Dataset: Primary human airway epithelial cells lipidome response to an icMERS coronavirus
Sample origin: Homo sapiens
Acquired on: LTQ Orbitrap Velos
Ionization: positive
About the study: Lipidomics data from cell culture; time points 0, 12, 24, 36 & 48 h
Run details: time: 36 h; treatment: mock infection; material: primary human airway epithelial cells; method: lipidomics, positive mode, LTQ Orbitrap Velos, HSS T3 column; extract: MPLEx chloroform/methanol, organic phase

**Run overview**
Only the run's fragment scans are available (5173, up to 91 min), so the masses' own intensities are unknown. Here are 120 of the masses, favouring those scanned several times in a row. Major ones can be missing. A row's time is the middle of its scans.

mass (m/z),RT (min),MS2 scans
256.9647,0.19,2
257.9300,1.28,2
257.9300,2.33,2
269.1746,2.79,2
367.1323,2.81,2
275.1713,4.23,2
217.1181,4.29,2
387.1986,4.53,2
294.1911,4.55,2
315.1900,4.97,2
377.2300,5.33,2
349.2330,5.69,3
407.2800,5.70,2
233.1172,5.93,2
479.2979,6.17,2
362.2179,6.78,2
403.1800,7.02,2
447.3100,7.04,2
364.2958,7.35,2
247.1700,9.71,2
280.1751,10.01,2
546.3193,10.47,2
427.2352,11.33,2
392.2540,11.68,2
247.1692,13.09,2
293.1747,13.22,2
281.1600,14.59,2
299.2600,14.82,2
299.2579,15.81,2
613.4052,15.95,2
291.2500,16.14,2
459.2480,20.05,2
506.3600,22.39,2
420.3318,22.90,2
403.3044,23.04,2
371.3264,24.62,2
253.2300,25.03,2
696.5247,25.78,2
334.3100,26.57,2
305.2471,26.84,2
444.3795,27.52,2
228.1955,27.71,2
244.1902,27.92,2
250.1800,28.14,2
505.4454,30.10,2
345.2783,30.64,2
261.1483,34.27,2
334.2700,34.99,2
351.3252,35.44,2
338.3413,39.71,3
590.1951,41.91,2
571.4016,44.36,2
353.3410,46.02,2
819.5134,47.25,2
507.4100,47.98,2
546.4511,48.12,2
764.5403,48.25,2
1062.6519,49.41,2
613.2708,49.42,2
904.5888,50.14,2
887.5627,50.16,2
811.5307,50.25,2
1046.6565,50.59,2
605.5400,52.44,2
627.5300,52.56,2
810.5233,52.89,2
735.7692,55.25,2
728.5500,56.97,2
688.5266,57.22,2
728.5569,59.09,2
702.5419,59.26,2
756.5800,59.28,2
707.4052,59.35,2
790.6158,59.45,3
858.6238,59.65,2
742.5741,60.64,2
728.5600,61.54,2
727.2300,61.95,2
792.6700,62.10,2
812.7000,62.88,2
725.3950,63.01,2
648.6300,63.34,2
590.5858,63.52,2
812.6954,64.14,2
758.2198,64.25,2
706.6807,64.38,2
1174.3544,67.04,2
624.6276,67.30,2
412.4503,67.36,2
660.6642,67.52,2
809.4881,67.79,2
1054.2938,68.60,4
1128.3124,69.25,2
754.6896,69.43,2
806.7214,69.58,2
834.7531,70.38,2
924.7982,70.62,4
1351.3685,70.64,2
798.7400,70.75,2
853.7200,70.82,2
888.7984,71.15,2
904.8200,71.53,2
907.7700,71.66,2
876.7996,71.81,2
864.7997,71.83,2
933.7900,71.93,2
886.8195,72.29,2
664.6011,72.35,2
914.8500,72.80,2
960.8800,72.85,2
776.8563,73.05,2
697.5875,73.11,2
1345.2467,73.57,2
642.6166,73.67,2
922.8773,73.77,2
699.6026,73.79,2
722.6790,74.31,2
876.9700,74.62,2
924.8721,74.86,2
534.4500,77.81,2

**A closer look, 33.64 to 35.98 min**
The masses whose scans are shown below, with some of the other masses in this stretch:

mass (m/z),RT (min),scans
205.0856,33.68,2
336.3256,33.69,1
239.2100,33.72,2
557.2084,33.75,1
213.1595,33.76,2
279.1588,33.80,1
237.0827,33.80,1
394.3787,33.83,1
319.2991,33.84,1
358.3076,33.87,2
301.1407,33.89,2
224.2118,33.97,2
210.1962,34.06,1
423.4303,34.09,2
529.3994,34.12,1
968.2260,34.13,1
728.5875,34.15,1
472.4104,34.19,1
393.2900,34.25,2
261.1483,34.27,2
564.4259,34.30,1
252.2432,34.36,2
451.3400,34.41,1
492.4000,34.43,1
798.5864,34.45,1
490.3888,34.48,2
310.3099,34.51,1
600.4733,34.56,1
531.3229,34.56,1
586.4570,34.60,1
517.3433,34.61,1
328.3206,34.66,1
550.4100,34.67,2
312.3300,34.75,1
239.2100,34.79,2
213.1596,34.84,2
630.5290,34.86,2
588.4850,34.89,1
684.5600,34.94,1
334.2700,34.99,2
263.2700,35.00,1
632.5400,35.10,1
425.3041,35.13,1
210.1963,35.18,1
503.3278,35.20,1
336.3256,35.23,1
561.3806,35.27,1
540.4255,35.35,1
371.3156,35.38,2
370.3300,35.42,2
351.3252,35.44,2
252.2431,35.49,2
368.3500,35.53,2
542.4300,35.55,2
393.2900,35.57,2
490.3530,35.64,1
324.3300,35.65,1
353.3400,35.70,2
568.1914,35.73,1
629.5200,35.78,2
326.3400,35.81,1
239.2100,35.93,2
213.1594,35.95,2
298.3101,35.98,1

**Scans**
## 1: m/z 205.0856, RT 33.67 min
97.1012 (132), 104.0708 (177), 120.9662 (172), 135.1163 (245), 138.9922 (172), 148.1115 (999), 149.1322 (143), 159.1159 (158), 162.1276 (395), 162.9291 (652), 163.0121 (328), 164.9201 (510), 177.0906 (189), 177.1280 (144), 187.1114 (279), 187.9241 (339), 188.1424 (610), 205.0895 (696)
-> Best ion formula, uncertain: C12H13O3+. This spectrum alone may not be enough to confirm it.

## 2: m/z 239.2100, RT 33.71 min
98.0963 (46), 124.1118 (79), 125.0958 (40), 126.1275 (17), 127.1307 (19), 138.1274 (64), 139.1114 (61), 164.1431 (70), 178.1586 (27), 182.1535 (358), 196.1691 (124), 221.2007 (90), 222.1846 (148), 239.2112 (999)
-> The ion is C14H27N2O+.
Peak formulas, by exact mass:
- 239.2112 precursor
- 222.1846 C14H24NO+ (NH3 lost)
- 221.2007 C14H25N2+ (H2O lost)
- 196.1691 C12H22NO+ (C2H5N lost)
- 182.1535 C11H20NO+ (C3H7N lost)
- 178.1586 C12H20N+ (C2H7NO lost)
- 164.1431 C11H18N+ (C3H9NO lost)
- 139.1114 C9H15O+
- 138.1274 C9H16N+
- 126.1275 C8H16N+
- 125.0958 C8H13O+
- 124.1118 C8H14N+
- 98.0963 C6H12N+

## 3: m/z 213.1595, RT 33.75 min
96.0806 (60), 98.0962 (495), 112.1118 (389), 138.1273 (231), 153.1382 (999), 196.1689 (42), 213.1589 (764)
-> Likely formula C11H20N2O2 ([M+H]+, ion C11H21N2O2+).
Peak formulas, by exact mass:
- 213.1589 precursor
- 153.1382 C9H17N2+ (C2H4O2 lost)
- 138.1273 C9H16N+ (C2H5NO2 lost)
- 112.1118 C7H14N+
- 98.0962 C6H12N+
- 96.0806 C6H10N+

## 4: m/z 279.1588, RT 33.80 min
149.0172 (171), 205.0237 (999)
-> Best ion formula, uncertain: C16H23O4+. This ion alone may not settle the call. Some main peaks are unassigned, so the spectrum may be mixed.

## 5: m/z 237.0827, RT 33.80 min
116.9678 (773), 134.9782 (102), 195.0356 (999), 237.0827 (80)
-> Likely inorganic or metal-containing ion.

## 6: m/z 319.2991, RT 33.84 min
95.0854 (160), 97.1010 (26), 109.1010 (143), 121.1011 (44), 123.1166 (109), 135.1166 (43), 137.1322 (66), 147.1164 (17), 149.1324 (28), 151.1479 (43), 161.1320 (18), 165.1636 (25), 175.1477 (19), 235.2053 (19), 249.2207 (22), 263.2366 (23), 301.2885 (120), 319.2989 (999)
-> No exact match. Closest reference: FA 18:2 ([M+H-H2O]+ 263.2369), shifted by +56.0626 (+C4H8). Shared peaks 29, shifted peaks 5. Ion formula C22H39O+. Reads as C4H8 more (longer chain). The formula is firmer than the structure.
Peak formulas, by exact mass:
- 319.2989 precursor
- 301.2885 C22H37+ (H2O lost)
- 263.2366 C18H31O+ (C4H8 lost)
- 175.1477 C13H19+
- 165.1636 C12H21+
- 161.1320 C12H17+
- 151.1479 C11H19+
- 149.1324 C11H17+
- 147.1164 C11H15+
- 137.1322 C10H17+
- 135.1166 C10H15+
- 123.1166 C9H15+
- 121.1011 C9H13+
- 109.1010 C8H13+
- 97.1010 C7H13+
- 95.0854 C7H11+

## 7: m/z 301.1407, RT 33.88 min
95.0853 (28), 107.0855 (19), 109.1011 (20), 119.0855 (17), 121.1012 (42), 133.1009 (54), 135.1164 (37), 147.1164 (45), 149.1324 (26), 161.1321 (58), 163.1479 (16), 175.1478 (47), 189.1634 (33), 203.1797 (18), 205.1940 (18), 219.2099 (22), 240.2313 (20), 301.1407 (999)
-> Likely formula C16H22O4 ([M+Na]+, ion C16H22NaO4+).
Candidates for C16H22O4 [M+Na]+, with the chance of each:
- 22% Diisobutyl phthalate, CC(C)COC(=O)c1ccccc1C(=O)OCC(C)C
- 8% Dibutyl terephthalate, CCCCOC(=O)c1ccc(C(=O)OCCCC)cc1
- 70% none of these
Peak formulas, by exact mass:
- 301.1407 precursor
- 189.1634 C14H21+
- 175.1478 C13H19+
- 163.1479 C12H19+
- 161.1321 C12H17+
- 149.1324 C11H17+
- 147.1164 C11H15+
- 135.1164 C10H15+
- 133.1009 C10H13+
- 121.1012 C9H13+
- 119.0855 C9H11+
- 109.1011 C8H13+
- 107.0855 C8H11+
- 95.0853 C7H11+

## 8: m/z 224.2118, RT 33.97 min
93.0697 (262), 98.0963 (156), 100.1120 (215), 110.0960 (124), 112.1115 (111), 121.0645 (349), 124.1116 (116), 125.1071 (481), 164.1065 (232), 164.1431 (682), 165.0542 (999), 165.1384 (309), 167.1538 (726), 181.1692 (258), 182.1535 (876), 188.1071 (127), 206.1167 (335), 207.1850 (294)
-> Best ion formula, uncertain: C13H26N3+. This spectrum alone may not be enough to confirm it.
Peak formulas, by exact mass:
- 207.1850 C13H23N2+ (NH3 lost)
- 181.1692 C11H21N2+ (C2H5N lost)
- 167.1538 C10H19N2+ (C3H7N lost)
- 165.1384 C10H17N2+ (C3H9N lost)
- 164.1431 C11H18N+ (C2H8N2 lost)
- 125.1071 C7H13N2+ (C6H13N lost)
- 124.1116 C8H14N+
- 112.1115 C7H14N+
- 110.0960 C7H12N+
- 100.1120 C6H14N+
- 98.0963 C6H12N+
- 93.0697 C7H9+

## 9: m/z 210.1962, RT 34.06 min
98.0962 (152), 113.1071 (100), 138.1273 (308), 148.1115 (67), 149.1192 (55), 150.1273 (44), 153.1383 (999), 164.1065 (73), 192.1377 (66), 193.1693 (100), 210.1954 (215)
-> Likely formula C12H23N3 ([M+H]+, ion C12H24N3+).
Peak formulas, by exact mass:
- 210.1954 precursor
- 193.1693 C12H21N2+ (NH3 lost)
- 153.1383 C9H17N2+ (C3H7N lost)
- 150.1273 C10H16N+ (C2H8N2 lost)
- 138.1273 C9H16N+ (C3H8N2 lost)
- 113.1071 C6H13N2+ (C6H11N lost)
- 98.0962 C6H12N+

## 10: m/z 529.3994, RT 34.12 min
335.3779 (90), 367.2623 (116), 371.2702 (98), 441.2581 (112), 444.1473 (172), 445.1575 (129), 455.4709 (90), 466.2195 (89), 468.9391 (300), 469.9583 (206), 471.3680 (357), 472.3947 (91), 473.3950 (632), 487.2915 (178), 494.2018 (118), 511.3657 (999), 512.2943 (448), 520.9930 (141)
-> Best ion formula, uncertain: C32H53N2O4+.

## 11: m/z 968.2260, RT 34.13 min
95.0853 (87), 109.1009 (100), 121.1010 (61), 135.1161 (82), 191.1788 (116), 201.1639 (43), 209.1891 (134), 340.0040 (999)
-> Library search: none. No confident formula. Fragments with one fitting formula: 135.1161 C10H15+, 121.1010 C9H13+, 109.1009 C8H13+, 95.0853 C7H11+.

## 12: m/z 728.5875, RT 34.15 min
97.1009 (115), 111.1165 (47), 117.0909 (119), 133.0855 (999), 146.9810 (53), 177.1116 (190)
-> Likely formula C38H78O11 ([M+NH4]+, ion C38H82NO11+). Class: Organooxygen compounds.
Candidates for C38H78O11 [M+NH4]+, with the chance of each:
- 61% CCCCCCCCCCCCCCCCCCOCCOCCOCCOCCOCCOCCOCCOCCOCCOCCO
- 39% none of these
Peak formulas, by exact mass:
- 117.0909 C6H13O2+
- 111.1165 C8H15+
- 97.1009 C7H13+

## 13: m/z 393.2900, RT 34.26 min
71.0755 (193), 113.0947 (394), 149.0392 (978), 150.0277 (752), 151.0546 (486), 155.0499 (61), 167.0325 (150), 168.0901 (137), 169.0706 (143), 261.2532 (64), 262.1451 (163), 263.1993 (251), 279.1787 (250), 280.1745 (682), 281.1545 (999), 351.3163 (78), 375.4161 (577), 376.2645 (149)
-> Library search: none. No confident formula. Precursor loses NH3 to 376.2645. Fragments with one fitting formula: 151.0546 C12H7+.

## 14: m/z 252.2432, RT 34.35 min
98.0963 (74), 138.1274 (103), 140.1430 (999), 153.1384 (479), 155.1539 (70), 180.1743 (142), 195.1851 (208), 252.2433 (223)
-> Likely formula C15H29N3 ([M+H]+, ion C15H30N3+).
Peak formulas, by exact mass:
- 252.2433 precursor
- 195.1851 C12H23N2+ (C3H7N lost)
- 180.1743 C12H22N+ (C3H8N2 lost)
- 155.1539 C9H19N2+ (C6H11N lost)
- 153.1384 C9H17N2+ (C6H13N lost)
- 140.1430 C9H18N+
- 138.1274 C9H16N+
- 98.0963 C6H12N+

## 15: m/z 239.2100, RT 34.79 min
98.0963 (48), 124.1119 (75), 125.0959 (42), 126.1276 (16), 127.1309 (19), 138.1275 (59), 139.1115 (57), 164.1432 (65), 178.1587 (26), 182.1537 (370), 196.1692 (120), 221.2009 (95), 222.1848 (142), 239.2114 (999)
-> The ion is C14H27N2O+.
Peak formulas, by exact mass:
- 239.2114 precursor
- 222.1848 C14H24NO+ (NH3 lost)
- 221.2009 C14H25N2+ (H2O lost)
- 196.1692 C12H22NO+ (C2H5N lost)
- 182.1537 C11H20NO+ (C3H7N lost)
- 178.1587 C12H20N+ (C2H7NO lost)
- 164.1432 C11H18N+ (C3H9NO lost)
- 139.1115 C9H15O+
- 138.1275 C9H16N+
- 126.1276 C8H16N+
- 125.0959 C8H13O+
- 124.1119 C8H14N+
- 98.0963 C6H12N+

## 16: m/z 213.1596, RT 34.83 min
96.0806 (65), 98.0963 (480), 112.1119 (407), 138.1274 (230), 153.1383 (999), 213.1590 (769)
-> Likely formula C11H20N2O2 ([M+H]+, ion C11H21N2O2+).
Peak formulas, by exact mass:
- 213.1590 precursor
- 153.1383 C9H17N2+ (C2H4O2 lost)
- 138.1274 C9H16N+ (C2H5NO2 lost)
- 112.1119 C7H14N+
- 98.0963 C6H12N+
- 96.0806 C6H10N+

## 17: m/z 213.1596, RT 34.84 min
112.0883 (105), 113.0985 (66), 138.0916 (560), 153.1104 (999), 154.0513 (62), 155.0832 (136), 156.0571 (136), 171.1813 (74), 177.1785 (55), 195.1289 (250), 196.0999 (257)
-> Best ion formula, uncertain: C11H21N2O2+. Some main peaks are unassigned, so the spectrum may be mixed.

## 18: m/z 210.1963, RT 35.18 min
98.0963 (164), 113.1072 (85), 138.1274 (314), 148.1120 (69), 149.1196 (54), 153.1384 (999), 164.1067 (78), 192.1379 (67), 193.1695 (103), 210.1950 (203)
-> Likely formula C12H23N3 ([M+H]+, ion C12H24N3+).
Peak formulas, by exact mass:
- 210.1950 precursor
- 193.1695 C12H21N2+ (NH3 lost)
- 153.1384 C9H17N2+ (C3H7N lost)
- 138.1274 C9H16N+ (C3H8N2 lost)
- 113.1072 C6H13N2+ (C6H11N lost)
- 98.0963 C6H12N+

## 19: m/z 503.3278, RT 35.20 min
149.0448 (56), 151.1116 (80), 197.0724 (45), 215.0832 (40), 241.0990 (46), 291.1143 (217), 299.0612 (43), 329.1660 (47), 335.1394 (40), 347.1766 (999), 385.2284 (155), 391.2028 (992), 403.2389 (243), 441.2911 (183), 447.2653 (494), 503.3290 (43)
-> Likely formula C30H47O4P ([M+H]+, ion C30H48O4P+). Class: Benzene and substituted derivatives.
Candidates for C30H47O4P [M+H]+, with the chance of each:
- 42% bis(2,4-ditert-butylphenyl) 2-hydroxyethyl phosphite, CC(C)(C)c1ccc(OP(OCCO)Oc2ccc(C(C)(C)C)cc2C(C)(C)C)c(C(C)(C)C)c1
- 58% none of these
Peak formulas, by exact mass:
- 503.3290 precursor
- 447.2653 C26H40O4P+ (C4H8 lost)
- 403.2389 C24H36O3P+
- 391.2028 C22H32O4P+
- 347.1766 C20H28O3P+
- 335.1394 C18H24O4P+
- 291.1143 C16H20O3P+
- 241.0990 C12H18O3P+
- 215.0832 C10H16O3P+
- 151.1116 C10H15O+

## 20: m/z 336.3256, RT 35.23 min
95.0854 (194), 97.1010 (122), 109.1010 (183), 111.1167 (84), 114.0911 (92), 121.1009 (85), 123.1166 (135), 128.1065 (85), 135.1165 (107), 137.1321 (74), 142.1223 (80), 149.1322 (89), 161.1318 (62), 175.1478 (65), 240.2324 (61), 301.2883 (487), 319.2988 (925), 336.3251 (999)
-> The ion is C22H42NO+.
Peak formulas, by exact mass:
- 336.3251 precursor
- 319.2988 C22H39O+ (NH3 lost)
- 301.2883 C22H37+ (H2O + NH3 lost)
- 240.2324 C15H30NO+ (C7H12 lost)
- 175.1478 C13H19+
- 161.1318 C12H17+
- 149.1322 C11H17+
- 142.1223 C8H16NO+
- 137.1321 C10H17+
- 135.1165 C10H15+
- 128.1065 C7H14NO+
- 123.1166 C9H15+
- 121.1009 C9H13+
- 114.0911 C6H12NO+
- 111.1167 C8H15+
- 109.1010 C8H13+
- 97.1010 C7H13+
- 95.0854 C7H11+

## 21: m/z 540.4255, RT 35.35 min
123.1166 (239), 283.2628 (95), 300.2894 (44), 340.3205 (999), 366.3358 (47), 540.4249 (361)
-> Likely formula C31H57NO6 ([M+H]+, ion C31H58NO6+).
Candidates for C31H57NO6 [M+H]+, with the chance of each:
- 22% CCCCCCCCCCCCCCCC(=O)OCCN1C(C)(C)CC(OC(=O)CCC(=O)O)CC1(C)C (in silico)
- 78% none of these
Peak formulas, by exact mass:
- 540.4249 precursor
- 366.3358 C23H44NO2+
- 340.3205 C21H42NO2+
- 300.2894 C18H38NO2+
- 283.2628 C18H35O2+
- 123.1166 C9H15+

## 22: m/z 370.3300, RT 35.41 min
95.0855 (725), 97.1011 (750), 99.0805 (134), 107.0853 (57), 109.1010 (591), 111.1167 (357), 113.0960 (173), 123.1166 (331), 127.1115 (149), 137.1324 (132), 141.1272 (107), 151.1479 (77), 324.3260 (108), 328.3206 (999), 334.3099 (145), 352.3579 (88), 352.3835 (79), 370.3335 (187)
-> Likely formula C22H43NO3 ([M+H]+, ion C22H44NO3+).
Peak formulas, by exact mass:
- 370.3335 precursor
- 334.3099 C22H40NO+ (2 H2O lost)
- 328.3206 C20H42NO2+ (C2H2O lost)
- 324.3260 C21H42NO+ (CH2O2 lost)
- 151.1479 C11H19+
- 141.1272 C9H17O+
- 137.1324 C10H17+
- 127.1115 C8H15O+
- 123.1166 C9H15+
- 113.0960 C7H13O+
- 111.1167 C8H15+
- 109.1010 C8H13+
- 107.0853 C8H11+
- 99.0805 C6H11O+
- 97.1011 C7H13+
- 95.0855 C7H11+

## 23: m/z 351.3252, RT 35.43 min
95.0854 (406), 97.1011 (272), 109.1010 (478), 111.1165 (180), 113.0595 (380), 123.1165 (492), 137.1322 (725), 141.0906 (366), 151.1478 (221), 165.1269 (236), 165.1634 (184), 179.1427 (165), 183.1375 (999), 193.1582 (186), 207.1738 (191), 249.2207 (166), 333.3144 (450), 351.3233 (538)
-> The ion is C23H43O2+.
Peak formulas, by exact mass:
- 351.3233 precursor
- 333.3144 C23H41O+ (H2O lost)
- 249.2207 C17H29O+
- 207.1738 C14H23O+
- 193.1582 C13H21O+
- 183.1375 C11H19O2+
- 179.1427 C12H19O+
- 165.1634 C12H21+
- 165.1269 C11H17O+
- 151.1478 C11H19+
- 141.0906 C8H13O2+
- 137.1322 C10H17+
- 123.1165 C9H15+
- 113.0595 C6H9O2+
- 111.1165 C8H15+
- 109.1010 C8H13+
- 97.1011 C7H13+
- 95.0854 C7H11+

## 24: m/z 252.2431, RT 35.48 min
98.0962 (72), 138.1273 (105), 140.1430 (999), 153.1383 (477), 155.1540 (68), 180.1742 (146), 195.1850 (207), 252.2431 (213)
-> Likely formula C15H29N3 ([M+H]+, ion C15H30N3+).
Peak formulas, by exact mass:
- 252.2431 precursor
- 195.1850 C12H23N2+ (C3H7N lost)
- 180.1742 C12H22N+ (C3H8N2 lost)
- 155.1540 C9H19N2+ (C6H11N lost)
- 153.1383 C9H17N2+ (C6H13N lost)
- 140.1430 C9H18N+
- 138.1273 C9H16N+
- 98.0962 C6H12N+

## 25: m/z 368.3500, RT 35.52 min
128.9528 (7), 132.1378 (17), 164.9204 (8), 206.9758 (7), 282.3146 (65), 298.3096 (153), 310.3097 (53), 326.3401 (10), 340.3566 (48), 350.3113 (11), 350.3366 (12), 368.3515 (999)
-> The ion is C23H46NO2+.
Peak formulas, by exact mass:
- 368.3515 precursor
- 340.3566 C22H46NO+ (CO lost)
- 326.3401 C21H44NO+ (C2H2O lost)
- 310.3097 C20H40NO+ (C3H6O lost)
- 298.3096 C19H40NO+ (C4H6O lost)
- 282.3146 C19H40N+ (C4H6O2 lost)
- 132.1378 C7H18NO+

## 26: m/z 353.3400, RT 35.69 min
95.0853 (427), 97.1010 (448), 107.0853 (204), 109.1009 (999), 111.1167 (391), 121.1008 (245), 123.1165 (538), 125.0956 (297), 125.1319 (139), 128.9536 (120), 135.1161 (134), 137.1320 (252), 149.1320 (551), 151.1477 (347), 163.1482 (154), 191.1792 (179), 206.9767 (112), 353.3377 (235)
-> Likely formula C23H44O2 ([M+H]+, ion C23H45O2+).
Peak formulas, by exact mass:
- 353.3377 precursor
- 191.1792 C14H23+
- 163.1482 C12H19+
- 151.1477 C11H19+
- 149.1320 C11H17+
- 137.1320 C10H17+
- 135.1161 C10H15+
- 125.1319 C9H17+
- 125.0956 C8H13O+
- 123.1165 C9H15+
- 121.1008 C9H13+
- 111.1167 C8H15+
- 109.1009 C8H13+
- 107.0853 C8H11+
- 97.1010 C7H13+
- 95.0853 C7H11+

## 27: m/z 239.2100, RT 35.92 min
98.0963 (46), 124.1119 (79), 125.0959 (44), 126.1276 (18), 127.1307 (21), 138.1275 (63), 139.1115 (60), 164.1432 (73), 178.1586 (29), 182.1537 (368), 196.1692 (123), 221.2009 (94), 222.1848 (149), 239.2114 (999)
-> The ion is C14H27N2O+.
Peak formulas, by exact mass:
- 239.2114 precursor
- 222.1848 C14H24NO+ (NH3 lost)
- 221.2009 C14H25N2+ (H2O lost)
- 196.1692 C12H22NO+ (C2H5N lost)
- 182.1537 C11H20NO+ (C3H7N lost)
- 178.1586 C12H20N+ (C2H7NO lost)
- 164.1432 C11H18N+ (C3H9NO lost)
- 139.1115 C9H15O+
- 138.1275 C9H16N+
- 126.1276 C8H16N+
- 125.0959 C8H13O+
- 124.1119 C8H14N+
- 98.0963 C6H12N+

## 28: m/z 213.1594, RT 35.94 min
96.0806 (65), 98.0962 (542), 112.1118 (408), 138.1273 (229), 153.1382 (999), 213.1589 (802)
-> Likely formula C11H20N2O2 ([M+H]+, ion C11H21N2O2+).
Peak formulas, by exact mass:
- 213.1589 precursor
- 153.1382 C9H17N2+ (C2H4O2 lost)
- 138.1273 C9H16N+ (C2H5NO2 lost)
- 112.1118 C7H14N+
- 98.0962 C6H12N+
- 96.0806 C6H10N+

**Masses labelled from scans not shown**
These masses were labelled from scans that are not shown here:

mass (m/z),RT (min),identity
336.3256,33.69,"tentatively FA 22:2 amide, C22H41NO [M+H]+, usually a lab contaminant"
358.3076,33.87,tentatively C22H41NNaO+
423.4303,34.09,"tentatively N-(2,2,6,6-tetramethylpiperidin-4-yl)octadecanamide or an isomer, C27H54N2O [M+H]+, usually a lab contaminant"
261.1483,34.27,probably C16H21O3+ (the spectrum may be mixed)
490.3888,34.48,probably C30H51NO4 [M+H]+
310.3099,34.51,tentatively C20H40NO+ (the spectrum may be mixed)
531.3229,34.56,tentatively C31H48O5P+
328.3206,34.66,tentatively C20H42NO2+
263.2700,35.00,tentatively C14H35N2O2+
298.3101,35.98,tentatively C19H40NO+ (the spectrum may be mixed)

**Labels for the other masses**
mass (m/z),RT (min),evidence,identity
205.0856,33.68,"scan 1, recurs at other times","tentatively C12H13O3+ (perhaps background, or a peak's tail)"
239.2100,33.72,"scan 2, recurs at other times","C14H27N2O+ (perhaps background, or a peak's tail)"
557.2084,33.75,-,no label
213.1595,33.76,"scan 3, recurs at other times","probably C11H20N2O2 [M+H]+ (perhaps background, or a peak's tail)"
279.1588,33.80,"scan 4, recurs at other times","tentatively C16H23O4+ (the spectrum may be mixed) (perhaps background, or a peak's tail)"
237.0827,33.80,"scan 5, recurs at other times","probably an inorganic or metal-containing ion (perhaps background, or a peak's tail)"
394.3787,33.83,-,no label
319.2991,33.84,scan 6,C22H39O+
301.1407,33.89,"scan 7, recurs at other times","probably C16H22O4 [M+Na]+ (perhaps background, or a peak's tail)"
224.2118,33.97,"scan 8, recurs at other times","tentatively C13H26N3+ (perhaps background, or a peak's tail)"
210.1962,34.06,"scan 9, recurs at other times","probably C12H23N3 [M+H]+ (perhaps background, or a peak's tail)"
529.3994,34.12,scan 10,tentatively C32H53N2O4+
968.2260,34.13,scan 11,no label
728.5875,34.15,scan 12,probably C38H78O11 [M+NH4]+
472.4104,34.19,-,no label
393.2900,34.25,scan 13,no label
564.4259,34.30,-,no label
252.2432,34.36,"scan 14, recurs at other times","probably C15H29N3 [M+H]+ (perhaps background, or a peak's tail)"
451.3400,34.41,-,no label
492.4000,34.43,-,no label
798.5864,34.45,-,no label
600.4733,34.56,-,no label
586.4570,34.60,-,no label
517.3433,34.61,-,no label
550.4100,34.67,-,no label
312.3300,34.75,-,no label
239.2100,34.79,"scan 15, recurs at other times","C14H27N2O+ (perhaps background, or a peak's tail)"
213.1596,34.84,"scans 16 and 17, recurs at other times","probably C11H20N2O2 [M+H]+ (perhaps background, or a peak's tail)"
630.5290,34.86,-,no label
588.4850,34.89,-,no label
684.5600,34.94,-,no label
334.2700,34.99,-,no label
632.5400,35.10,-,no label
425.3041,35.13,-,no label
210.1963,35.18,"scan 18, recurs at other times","probably C12H23N3 [M+H]+ (perhaps background, or a peak's tail)"
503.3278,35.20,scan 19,probably C30H47O4P [M+H]+
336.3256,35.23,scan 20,C22H42NO+
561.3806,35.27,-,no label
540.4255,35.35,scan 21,probably C31H57NO6 [M+H]+
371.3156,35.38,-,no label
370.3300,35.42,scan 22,probably C22H43NO3 [M+H]+
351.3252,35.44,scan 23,C23H43O2+
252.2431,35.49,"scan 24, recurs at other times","probably C15H29N3 [M+H]+ (perhaps background, or a peak's tail)"
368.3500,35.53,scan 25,C23H46NO2+
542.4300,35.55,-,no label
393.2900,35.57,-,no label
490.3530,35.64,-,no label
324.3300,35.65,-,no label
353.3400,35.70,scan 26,probably C23H44O2 [M+H]+
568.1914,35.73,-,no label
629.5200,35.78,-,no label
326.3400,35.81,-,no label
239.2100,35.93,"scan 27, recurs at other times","C14H27N2O+ (perhaps background, or a peak's tail)"
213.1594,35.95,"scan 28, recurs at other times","probably C11H20N2O2 [M+H]+ (perhaps background, or a peak's tail)"